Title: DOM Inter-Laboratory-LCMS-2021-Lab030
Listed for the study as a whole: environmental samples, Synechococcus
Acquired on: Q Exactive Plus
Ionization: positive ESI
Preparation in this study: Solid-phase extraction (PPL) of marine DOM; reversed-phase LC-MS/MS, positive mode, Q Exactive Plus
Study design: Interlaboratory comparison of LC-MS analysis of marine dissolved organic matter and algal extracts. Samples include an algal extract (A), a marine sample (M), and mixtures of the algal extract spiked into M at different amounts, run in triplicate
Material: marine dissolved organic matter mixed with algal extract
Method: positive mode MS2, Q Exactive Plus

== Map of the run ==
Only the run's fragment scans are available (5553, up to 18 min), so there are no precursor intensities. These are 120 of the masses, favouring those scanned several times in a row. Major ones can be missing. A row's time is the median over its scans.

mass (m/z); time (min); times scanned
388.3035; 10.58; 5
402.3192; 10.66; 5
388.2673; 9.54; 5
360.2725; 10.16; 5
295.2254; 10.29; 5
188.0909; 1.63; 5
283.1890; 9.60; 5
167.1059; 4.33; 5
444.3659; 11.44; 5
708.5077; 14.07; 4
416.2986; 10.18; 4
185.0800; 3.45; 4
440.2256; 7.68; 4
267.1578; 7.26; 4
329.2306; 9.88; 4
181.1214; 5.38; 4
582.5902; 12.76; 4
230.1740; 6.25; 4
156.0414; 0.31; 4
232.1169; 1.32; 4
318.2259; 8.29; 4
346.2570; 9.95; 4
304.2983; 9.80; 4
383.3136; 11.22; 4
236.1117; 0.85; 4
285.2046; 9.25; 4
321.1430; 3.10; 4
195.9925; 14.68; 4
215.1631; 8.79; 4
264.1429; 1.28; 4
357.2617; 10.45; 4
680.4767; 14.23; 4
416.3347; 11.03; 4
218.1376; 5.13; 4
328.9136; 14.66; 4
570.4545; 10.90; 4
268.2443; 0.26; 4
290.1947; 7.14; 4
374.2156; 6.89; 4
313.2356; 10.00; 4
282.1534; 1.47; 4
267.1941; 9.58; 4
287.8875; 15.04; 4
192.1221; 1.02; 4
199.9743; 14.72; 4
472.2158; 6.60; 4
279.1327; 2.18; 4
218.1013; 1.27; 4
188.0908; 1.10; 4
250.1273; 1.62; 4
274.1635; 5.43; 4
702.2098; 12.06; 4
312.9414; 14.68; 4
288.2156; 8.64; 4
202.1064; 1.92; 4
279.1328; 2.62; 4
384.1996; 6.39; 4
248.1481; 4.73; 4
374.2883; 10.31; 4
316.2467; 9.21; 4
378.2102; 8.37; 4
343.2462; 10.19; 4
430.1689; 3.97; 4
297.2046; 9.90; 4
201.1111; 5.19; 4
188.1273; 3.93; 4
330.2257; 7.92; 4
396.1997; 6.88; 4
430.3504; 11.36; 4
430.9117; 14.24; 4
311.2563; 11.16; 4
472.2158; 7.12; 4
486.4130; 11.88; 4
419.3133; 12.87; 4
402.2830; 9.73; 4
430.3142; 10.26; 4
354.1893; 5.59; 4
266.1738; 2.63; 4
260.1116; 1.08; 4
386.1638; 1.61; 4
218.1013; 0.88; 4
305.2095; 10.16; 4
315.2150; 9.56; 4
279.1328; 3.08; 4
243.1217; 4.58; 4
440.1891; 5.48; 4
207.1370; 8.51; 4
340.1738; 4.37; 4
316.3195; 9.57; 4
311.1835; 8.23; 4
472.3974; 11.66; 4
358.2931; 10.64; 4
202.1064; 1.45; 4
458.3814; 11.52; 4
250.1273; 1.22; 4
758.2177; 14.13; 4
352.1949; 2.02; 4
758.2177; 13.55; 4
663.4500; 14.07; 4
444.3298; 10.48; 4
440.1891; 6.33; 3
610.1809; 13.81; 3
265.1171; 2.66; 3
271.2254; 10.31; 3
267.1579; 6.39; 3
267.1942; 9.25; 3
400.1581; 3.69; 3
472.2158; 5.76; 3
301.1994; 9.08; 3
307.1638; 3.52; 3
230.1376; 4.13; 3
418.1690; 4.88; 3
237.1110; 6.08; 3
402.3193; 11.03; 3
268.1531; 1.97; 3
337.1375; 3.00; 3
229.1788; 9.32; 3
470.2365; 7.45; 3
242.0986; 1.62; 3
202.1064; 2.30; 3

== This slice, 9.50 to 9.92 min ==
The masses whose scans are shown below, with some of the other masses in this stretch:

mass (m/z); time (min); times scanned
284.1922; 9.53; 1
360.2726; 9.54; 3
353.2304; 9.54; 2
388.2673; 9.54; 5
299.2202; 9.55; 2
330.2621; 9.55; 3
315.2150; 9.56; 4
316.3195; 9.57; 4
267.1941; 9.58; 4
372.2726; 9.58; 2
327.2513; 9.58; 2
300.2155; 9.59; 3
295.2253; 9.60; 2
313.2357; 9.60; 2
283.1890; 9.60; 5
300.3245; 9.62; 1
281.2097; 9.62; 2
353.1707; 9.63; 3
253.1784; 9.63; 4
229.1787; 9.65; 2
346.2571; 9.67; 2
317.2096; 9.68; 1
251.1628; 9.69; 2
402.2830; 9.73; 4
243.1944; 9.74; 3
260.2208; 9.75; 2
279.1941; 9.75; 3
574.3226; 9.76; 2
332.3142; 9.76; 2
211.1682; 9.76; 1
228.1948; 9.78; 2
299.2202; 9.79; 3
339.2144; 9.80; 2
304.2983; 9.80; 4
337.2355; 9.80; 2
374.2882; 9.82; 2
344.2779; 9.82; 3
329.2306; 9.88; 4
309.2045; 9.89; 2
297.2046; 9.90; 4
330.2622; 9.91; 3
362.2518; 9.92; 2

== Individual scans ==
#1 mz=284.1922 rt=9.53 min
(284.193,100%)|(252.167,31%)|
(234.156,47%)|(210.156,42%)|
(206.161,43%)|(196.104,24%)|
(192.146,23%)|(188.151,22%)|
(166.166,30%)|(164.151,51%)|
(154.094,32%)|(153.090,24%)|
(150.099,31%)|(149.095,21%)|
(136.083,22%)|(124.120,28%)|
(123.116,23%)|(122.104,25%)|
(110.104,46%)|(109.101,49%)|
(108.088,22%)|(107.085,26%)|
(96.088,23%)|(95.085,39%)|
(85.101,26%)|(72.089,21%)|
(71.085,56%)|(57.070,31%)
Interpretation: Ion formula C16H27O4+; adduct and structure open. What was isolated is the M+1 isotope of that ion.

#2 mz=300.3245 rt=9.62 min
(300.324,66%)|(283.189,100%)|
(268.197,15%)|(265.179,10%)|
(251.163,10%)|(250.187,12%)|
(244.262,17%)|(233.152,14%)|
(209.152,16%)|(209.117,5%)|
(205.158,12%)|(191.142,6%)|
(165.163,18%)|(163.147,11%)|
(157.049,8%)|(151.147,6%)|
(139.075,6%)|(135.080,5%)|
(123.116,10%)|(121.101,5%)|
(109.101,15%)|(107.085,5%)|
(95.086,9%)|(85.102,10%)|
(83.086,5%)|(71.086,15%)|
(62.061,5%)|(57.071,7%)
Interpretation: Tentative composition C19H42NO+. The call may need more than this one scan. Some main peaks are unassigned, so the spectrum may be mixed.

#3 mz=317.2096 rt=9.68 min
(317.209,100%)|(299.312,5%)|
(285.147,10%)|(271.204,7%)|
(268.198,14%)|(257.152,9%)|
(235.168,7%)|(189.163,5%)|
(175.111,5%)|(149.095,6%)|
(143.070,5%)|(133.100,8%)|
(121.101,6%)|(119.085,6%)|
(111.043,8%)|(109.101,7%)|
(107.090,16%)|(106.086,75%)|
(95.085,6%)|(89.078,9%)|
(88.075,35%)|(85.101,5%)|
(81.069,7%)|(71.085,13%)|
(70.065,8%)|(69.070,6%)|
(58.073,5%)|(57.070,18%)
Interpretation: By mass alone: 149.095 C10H13O+, 143.070 C7H11O3+, 133.100 C10H13+, 121.101 C9H13+, 119.085 C9H11+, 111.043 C6H7O2+, 109.101 C8H13+, 106.086 C4H12NO2+, 95.085 C7H11+, 88.075 C4H10NO+, 85.101 C6H13+, 81.069 C6H9+, 71.085 C5H11+, 70.065 C4H8N+, 69.070 C5H9+, 57.070 C4H9+. No formula scored well. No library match.

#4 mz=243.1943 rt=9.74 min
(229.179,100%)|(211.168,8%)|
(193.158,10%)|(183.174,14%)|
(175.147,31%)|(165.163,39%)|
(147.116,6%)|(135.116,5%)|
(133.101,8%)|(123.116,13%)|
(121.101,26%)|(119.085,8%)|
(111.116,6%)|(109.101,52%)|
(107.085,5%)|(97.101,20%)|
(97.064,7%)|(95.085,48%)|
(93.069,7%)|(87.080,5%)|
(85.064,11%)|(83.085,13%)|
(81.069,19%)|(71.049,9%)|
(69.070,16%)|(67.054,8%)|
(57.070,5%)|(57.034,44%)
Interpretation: Ion formula C14H27O3+; adduct and structure open. Estimated probability 1.00.
Peak formulas, by exact mass:
57.034 C3H5O+
57.070 C4H9+
67.054 C5H7+
69.070 C5H9+
71.049 C4H7O+
81.069 C6H9+
83.085 C6H11+
85.064 C5H9O+
87.080 C5H11O+
93.069 C7H9+
95.085 C7H11+
97.064 C6H9O+
97.101 C7H13+
107.085 C8H11+
109.101 C8H13+
111.116 C8H15+
119.085 C9H11+
121.101 C9H13+
123.116 C9H15+
133.101 C10H13+
147.116 C11H15+
165.163 C12H21+ (loss of C2H6O3)
175.147 C13H19+
183.174 C12H23O+ (loss of C2H4O2)
193.158 C13H21O+
211.168 C13H23O2+ (loss of CH4O)
229.179 C13H25O3+ (loss of CH2)

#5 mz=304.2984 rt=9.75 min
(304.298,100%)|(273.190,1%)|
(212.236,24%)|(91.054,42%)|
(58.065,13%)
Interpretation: [M]+ of C21H38N: Benzododecinium, CCCCCCCCCCCC[N+](C)(C)Cc1ccccc1, or an isomer much like it. Estimated probability 0.97.
Peak formulas, by exact mass:
58.065 C3H8N+
91.054 C7H7+
212.236 C14H30N+ (loss of C7H8)
304.298 C21H38N+ precursor

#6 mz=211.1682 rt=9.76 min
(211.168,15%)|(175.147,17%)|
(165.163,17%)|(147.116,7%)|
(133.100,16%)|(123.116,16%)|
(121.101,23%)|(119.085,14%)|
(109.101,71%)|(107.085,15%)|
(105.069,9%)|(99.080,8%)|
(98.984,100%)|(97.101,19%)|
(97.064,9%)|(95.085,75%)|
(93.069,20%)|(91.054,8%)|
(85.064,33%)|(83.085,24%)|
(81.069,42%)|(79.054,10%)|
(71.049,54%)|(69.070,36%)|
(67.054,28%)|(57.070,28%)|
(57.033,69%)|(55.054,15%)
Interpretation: Ion formula C13H23O2+; adduct and structure open. Estimated probability 1.00.
Peak formulas, by exact mass:
55.054 C4H7+
57.033 C3H5O+
57.070 C4H9+
67.054 C5H7+
69.070 C5H9+
71.049 C4H7O+
79.054 C6H7+
81.069 C6H9+
83.085 C6H11+
85.064 C5H9O+
91.054 C7H7+
93.069 C7H9+
95.085 C7H11+
97.064 C6H9O+
97.101 C7H13+
99.080 C6H11O+
105.069 C8H9+
107.085 C8H11+
109.101 C8H13+
121.101 C9H13+ (loss of C4H10O2)
123.116 C9H15+ (loss of C4H8O2)
133.100 C10H13+
147.116 C11H15+
165.163 C12H21+ (loss of CH2O2)
175.147 C13H19+ (loss of 2 H2O)
211.168 C13H23O2+ precursor

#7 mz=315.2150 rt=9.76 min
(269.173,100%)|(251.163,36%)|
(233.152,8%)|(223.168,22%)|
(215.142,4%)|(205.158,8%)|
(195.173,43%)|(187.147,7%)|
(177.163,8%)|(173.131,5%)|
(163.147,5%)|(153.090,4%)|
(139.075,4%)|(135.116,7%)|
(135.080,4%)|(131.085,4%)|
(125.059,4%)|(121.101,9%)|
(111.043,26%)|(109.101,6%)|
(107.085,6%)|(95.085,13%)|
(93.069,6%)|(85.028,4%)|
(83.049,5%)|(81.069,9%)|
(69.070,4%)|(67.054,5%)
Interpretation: C17H31O5+; most likely C17H30O5 as [M+H]+. No structure assigned. Estimated probability 0.87.
Peak formulas, by exact mass:
67.054 C5H7+
69.070 C5H9+
81.069 C6H9+
83.049 C5H7O+
85.028 C4H5O2+
93.069 C7H9+
95.085 C7H11+
107.085 C8H11+
109.101 C8H13+
111.043 C6H7O2+
121.101 C9H13+
135.116 C10H15+
139.075 C8H11O2+
163.147 C12H19+
173.131 C13H17+
177.163 C13H21+
187.147 C14H19+
195.173 C13H23O+
205.158 C14H21O+
223.168 C14H23O2+ (loss of C3H8O3)
233.152 C15H21O2+
251.163 C15H23O3+
269.173 C15H25O4+ (loss of C2H6O)

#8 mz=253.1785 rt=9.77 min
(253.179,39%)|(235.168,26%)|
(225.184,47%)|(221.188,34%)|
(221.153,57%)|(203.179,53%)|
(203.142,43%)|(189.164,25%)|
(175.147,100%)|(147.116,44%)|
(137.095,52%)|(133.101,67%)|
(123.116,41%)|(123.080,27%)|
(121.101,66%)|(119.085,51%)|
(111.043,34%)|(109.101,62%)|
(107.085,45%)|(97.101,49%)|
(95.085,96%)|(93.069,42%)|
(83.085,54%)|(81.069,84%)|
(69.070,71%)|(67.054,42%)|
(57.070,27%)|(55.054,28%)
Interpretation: Ion formula C15H25O3+; adduct and structure open. Estimated probability 1.00.
Peak formulas, by exact mass:
55.054 C4H7+
57.070 C4H9+
67.054 C5H7+
69.070 C5H9+
81.069 C6H9+
83.085 C6H11+
93.069 C7H9+
95.085 C7H11+
97.101 C7H13+
107.085 C8H11+
109.101 C8H13+
111.043 C6H7O2+
119.085 C9H11+
121.101 C9H13+
123.080 C8H11O+
123.116 C9H15+
133.101 C10H13+
137.095 C9H13O+
147.116 C11H15+
175.147 C13H19+ (loss of C2H6O3)
189.164 C14H21+ (loss of CH2O2 + H2O)
203.142 C14H19O+
221.153 C14H21O2+ (loss of CH4O)
225.184 C14H25O2+ (loss of CO)
235.168 C15H23O2+ (loss of H2O)
253.179 C15H25O3+ precursor

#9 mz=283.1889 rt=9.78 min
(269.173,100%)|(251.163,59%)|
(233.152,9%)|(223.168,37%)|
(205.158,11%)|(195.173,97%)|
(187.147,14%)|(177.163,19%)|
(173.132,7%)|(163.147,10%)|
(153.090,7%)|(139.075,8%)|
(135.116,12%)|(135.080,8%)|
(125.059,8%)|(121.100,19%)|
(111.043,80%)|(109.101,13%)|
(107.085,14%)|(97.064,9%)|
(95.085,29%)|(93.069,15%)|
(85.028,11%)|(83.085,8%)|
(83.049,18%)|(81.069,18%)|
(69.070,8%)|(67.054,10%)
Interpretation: Ion formula C16H27O4+; adduct and structure open. Estimated probability 0.99.
Peak formulas, by exact mass:
67.054 C5H7+
69.070 C5H9+
81.069 C6H9+
83.049 C5H7O+
83.085 C6H11+
85.028 C4H5O2+
93.069 C7H9+
95.085 C7H11+
97.064 C6H9O+
107.085 C8H11+
109.101 C8H13+
111.043 C6H7O2+
121.100 C9H13+
125.059 C7H9O2+
135.080 C9H11O+
135.116 C10H15+
139.075 C8H11O2+
153.090 C9H13O2+
163.147 C12H19+
173.132 C13H17+
177.163 C13H21+
187.147 C14H19+
195.173 C13H23O+ (loss of C3H4O3)
205.158 C14H21O+ (loss of C2H6O3)
223.168 C14H23O2+ (loss of C2H4O2)
233.152 C15H21O2+
251.163 C15H23O3+ (loss of CH4O)
269.173 C15H25O4+ (loss of CH2)

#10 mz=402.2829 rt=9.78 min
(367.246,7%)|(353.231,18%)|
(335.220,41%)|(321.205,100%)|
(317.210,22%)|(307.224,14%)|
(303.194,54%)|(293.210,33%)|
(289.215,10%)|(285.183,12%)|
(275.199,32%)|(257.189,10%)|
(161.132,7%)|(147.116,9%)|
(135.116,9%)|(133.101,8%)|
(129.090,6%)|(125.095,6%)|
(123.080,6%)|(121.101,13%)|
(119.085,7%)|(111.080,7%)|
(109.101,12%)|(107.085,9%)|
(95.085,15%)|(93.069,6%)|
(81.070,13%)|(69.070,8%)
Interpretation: C21H40NO6+; most likely C21H36O6 as [M+NH4]+. No structure assigned. Estimated probability 0.97.
Peak formulas, by exact mass:
69.070 C5H9+
81.070 C6H9+
93.069 C7H9+
95.085 C7H11+
107.085 C8H11+
109.101 C8H13+
111.080 C7H11O+
119.085 C9H11+
121.101 C9H13+
123.080 C8H11O+
125.095 C8H13O+
129.090 C7H13O2+
133.101 C10H13+
135.116 C10H15+
147.116 C11H15+
161.132 C12H17+
257.189 C18H25O+
275.199 C18H27O2+
285.183 C19H25O2+
289.215 C19H29O2+
293.210 C18H29O3+
303.194 C19H27O3+
317.210 C20H29O3+
321.205 C19H29O4+
335.220 C20H31O4+
367.246 C21H35O5+ (loss of H2O + NH3)

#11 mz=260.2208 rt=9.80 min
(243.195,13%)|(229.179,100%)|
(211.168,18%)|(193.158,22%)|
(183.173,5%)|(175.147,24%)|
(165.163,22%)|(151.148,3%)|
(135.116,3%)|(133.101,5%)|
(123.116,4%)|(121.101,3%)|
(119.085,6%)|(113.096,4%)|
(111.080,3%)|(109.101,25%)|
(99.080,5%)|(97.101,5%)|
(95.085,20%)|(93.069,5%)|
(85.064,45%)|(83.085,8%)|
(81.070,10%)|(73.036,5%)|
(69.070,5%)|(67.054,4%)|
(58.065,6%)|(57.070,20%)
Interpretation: Ion formula C14H30NO3+; adduct and structure open. Estimated probability 1.00. Likely class: Fatty Acyls.
Peak formulas, by exact mass:
57.070 C4H9+
69.070 C5H9+
81.070 C6H9+
83.085 C6H11+
85.064 C5H9O+
93.069 C7H9+
95.085 C7H11+
97.101 C7H13+
99.080 C6H11O+
109.101 C8H13+
119.085 C9H11+
133.101 C10H13+
165.163 C12H21+
175.147 C13H19+
183.173 C12H23O+ (loss of C2H7NO2)
193.158 C13H21O+
211.168 C13H23O2+
229.179 C13H25O3+ (loss of CH5N)
243.195 C14H27O3+ (loss of NH3)

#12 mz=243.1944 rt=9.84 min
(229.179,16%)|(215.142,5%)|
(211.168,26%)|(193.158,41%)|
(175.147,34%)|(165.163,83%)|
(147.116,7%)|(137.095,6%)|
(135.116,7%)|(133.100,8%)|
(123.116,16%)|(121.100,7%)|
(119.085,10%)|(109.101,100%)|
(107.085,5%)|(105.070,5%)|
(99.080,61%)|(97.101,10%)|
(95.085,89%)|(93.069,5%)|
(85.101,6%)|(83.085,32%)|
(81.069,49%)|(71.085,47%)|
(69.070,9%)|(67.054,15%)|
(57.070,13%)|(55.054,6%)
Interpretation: Ion formula C14H27O3+; adduct and structure open. Estimated probability 1.00.
Peak formulas, by exact mass:
55.054 C4H7+
57.070 C4H9+
67.054 C5H7+
69.070 C5H9+
71.085 C5H11+
81.069 C6H9+
83.085 C6H11+
85.101 C6H13+
93.069 C7H9+
95.085 C7H11+
97.101 C7H13+
99.080 C6H11O+
105.070 C8H9+
107.085 C8H11+
109.101 C8H13+
119.085 C9H11+
121.100 C9H13+
123.116 C9H15+
133.100 C10H13+
147.116 C11H15+
165.163 C12H21+ (loss of C2H6O3)
175.147 C13H19+
193.158 C13H21O+
211.168 C13H23O2+ (loss of CH4O)
229.179 C13H25O3+ (loss of CH2)

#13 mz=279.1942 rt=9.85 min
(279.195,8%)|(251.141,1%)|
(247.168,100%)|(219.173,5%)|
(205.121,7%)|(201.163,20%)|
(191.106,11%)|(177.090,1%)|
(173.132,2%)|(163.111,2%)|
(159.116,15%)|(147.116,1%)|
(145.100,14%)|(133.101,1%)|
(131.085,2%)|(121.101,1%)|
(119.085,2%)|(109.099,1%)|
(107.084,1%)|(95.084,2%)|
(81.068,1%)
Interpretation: Ion formula C17H27O3+; adduct and structure open. Estimated probability 1.00.
Peak formulas, by exact mass:
145.100 C11H13+
159.116 C12H15+
191.106 C12H15O2+ (loss of C5H12O)
201.163 C15H21+ (loss of C2H6O3)
205.121 C13H17O2+ (loss of C4H10O)
219.173 C15H23O+ (loss of C2H4O2)
247.168 C16H23O2+ (loss of CH4O)
279.195 C17H27O3+ precursor

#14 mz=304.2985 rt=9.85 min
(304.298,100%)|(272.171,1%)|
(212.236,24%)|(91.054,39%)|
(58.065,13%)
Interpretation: [M]+ of C21H38N: Benzododecinium, CCCCCCCCCCCC[N+](C)(C)Cc1ccccc1, or an isomer much like it. Estimated probability 0.97. Likely class: Benzene and substituted derivatives.
Peak formulas, by exact mass:
58.065 C3H8N+
91.054 C7H7+
212.236 C14H30N+ (loss of C7H8)
304.298 C21H38N+ precursor

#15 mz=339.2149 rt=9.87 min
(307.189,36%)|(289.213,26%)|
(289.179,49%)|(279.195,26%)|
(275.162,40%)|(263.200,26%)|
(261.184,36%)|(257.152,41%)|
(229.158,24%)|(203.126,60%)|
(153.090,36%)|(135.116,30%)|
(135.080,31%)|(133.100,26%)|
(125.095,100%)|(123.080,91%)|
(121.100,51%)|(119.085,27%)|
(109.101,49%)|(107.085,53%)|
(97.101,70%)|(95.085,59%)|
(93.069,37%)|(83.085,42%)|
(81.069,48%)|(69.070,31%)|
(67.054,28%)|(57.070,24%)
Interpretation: Ion formula C19H31O5+; adduct and structure open. Estimated probability 0.99.
Peak formulas, by exact mass:
57.070 C4H9+
67.054 C5H7+
69.070 C5H9+
81.069 C6H9+
83.085 C6H11+
93.069 C7H9+
95.085 C7H11+
97.101 C7H13+
107.085 C8H11+
109.101 C8H13+
119.085 C9H11+
121.100 C9H13+
123.080 C8H11O+
125.095 C8H13O+
133.100 C10H13+
135.080 C9H11O+
135.116 C10H15+
153.090 C9H13O2+
203.126 C10H19O4+
229.158 C16H21O+
257.152 C17H21O2+
261.184 C17H25O2+ (loss of C2H6O3)
263.200 C17H27O2+ (loss of C2H4O3)
275.162 C17H23O3+
279.195 C17H27O3+ (loss of C2H4O2)
289.179 C18H25O3+
307.189 C18H27O4+ (loss of CH4O)

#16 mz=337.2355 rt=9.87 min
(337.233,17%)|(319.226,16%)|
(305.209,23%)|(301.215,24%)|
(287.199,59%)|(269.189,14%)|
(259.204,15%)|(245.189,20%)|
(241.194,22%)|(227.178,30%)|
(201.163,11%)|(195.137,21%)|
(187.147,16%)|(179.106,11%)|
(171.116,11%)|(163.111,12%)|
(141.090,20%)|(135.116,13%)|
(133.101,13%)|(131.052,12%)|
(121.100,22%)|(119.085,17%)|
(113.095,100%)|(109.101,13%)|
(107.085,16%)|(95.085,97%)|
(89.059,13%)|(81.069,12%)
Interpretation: Ion formula C20H33O4+; adduct and structure open. Estimated probability 1.00.
Peak formulas, by exact mass:
81.069 C6H9+
95.085 C7H11+
107.085 C8H11+
109.101 C8H13+
113.095 C7H13O+
119.085 C9H11+
121.100 C9H13+
133.101 C10H13+
135.116 C10H15+
141.090 C8H13O2+
163.111 C11H15O+
171.116 C13H15+
179.106 C11H15O2+
187.147 C14H19+
195.137 C12H19O2+
201.163 C15H21+
227.178 C17H23+
241.194 C18H25+
245.189 C17H25O+ (loss of C3H8O3)
259.204 C18H27O+ (loss of C2H6O3)
269.189 C19H25O+
287.199 C19H27O2+
301.215 C20H29O2+ (loss of 2 H2O)
305.209 C19H29O3+ (loss of CH4O)
319.226 C20H31O3+ (loss of H2O)
337.233 C20H33O4+ precursor

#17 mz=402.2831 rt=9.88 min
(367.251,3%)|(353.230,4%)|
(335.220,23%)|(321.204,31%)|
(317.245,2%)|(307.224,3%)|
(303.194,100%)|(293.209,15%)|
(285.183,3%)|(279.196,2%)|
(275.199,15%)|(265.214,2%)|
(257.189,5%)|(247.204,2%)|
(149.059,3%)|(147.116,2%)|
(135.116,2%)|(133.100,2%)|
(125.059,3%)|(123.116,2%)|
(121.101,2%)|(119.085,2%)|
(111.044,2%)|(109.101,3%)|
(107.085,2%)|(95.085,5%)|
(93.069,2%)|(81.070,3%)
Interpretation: C21H40NO6+; most likely C21H36O6 as [M+NH4]+. No structure assigned. Estimated probability 0.96.
Peak formulas, by exact mass:
95.085 C7H11+
257.189 C18H25O+
275.199 C18H27O2+
293.209 C18H29O3+
303.194 C19H27O3+
321.204 C19H29O4+
335.220 C20H31O4+
353.230 C20H33O5+

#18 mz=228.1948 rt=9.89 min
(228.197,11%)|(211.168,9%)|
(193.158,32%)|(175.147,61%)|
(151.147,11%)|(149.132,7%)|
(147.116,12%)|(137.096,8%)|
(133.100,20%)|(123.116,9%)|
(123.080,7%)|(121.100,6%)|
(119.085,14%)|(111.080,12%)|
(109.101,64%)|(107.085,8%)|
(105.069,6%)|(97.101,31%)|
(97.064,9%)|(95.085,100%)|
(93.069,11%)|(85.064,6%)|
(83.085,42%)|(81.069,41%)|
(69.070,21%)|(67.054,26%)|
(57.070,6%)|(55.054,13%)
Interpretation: Ion formula C13H26NO2+; adduct and structure open. Estimated probability 1.00.
Peak formulas, by exact mass:
55.054 C4H7+
57.070 C4H9+
67.054 C5H7+
69.070 C5H9+
81.069 C6H9+
83.085 C6H11+
85.064 C5H9O+
93.069 C7H9+
95.085 C7H11+
97.064 C6H9O+
97.101 C7H13+
105.069 C8H9+
107.085 C8H11+
109.101 C8H13+
111.080 C7H11O+
119.085 C9H11+
121.100 C9H13+
123.080 C8H11O+
123.116 C9H15+
133.100 C10H13+
147.116 C11H15+
149.132 C11H17+
151.147 C11H19+ (loss of C2H7NO2)
175.147 C13H19+ (loss of 2 H2O + NH3)
193.158 C13H21O+ (loss of H2O + NH3)
211.168 C13H23O2+ (loss of NH3)
228.197 C13H26NO2+ precursor

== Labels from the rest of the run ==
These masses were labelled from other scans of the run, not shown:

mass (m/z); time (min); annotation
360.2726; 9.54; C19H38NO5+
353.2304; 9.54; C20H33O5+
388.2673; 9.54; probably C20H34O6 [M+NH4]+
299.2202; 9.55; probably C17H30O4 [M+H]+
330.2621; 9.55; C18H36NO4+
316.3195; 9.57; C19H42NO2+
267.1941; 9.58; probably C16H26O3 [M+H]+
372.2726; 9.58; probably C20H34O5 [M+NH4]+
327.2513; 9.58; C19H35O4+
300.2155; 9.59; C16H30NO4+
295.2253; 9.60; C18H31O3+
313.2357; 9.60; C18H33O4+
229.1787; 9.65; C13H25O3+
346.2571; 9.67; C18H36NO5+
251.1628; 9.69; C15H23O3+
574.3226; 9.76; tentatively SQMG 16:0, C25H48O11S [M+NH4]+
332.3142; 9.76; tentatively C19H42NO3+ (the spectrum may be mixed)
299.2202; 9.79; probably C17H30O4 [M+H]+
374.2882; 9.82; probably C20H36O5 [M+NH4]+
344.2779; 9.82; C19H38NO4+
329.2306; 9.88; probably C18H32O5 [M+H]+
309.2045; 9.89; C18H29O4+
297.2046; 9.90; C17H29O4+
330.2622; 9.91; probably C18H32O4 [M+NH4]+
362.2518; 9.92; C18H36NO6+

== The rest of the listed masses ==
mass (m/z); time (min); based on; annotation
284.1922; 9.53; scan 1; perhaps an isotope peak of C16H27O4+
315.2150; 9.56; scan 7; probably C17H30O5 [M+H]+
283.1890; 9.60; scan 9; C16H27O4+
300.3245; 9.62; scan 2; tentatively C19H42NO+ (the spectrum may be mixed)
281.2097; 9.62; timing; probably [M+H-H2O]+ of the molecule that gives 299.2202 (C17H30O4)
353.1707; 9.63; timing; probably [M+K]+ of the molecule that gives 315.2150 (C17H30O5)
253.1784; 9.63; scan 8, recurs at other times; C15H25O3+ (perhaps background, or a peak's tail)
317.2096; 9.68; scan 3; no label
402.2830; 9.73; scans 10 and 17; probably C21H36O6 [M+NH4]+
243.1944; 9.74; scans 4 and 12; C14H27O3+
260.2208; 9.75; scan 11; C14H30NO3+
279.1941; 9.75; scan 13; C17H27O3+
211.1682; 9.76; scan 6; C13H23O2+
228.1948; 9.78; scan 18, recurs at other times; C13H26NO2+ (perhaps background, or a peak's tail)
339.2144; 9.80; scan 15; C19H31O5+
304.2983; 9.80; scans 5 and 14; Benzododecinium or an isomer, C21H38N [M]+, usually a lab contaminant
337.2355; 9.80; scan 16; C20H33O4+

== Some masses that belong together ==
- At 9.55 min, 2 masses probably come from one molecule, C17H30O4: 299.2202 [M+H]+ and 281.2097 [M+H-H2O]+.
- At 9.56 min, 2 masses probably come from one molecule, C17H30O5: 315.2150 [M+H]+ and 353.1707 [M+K]+.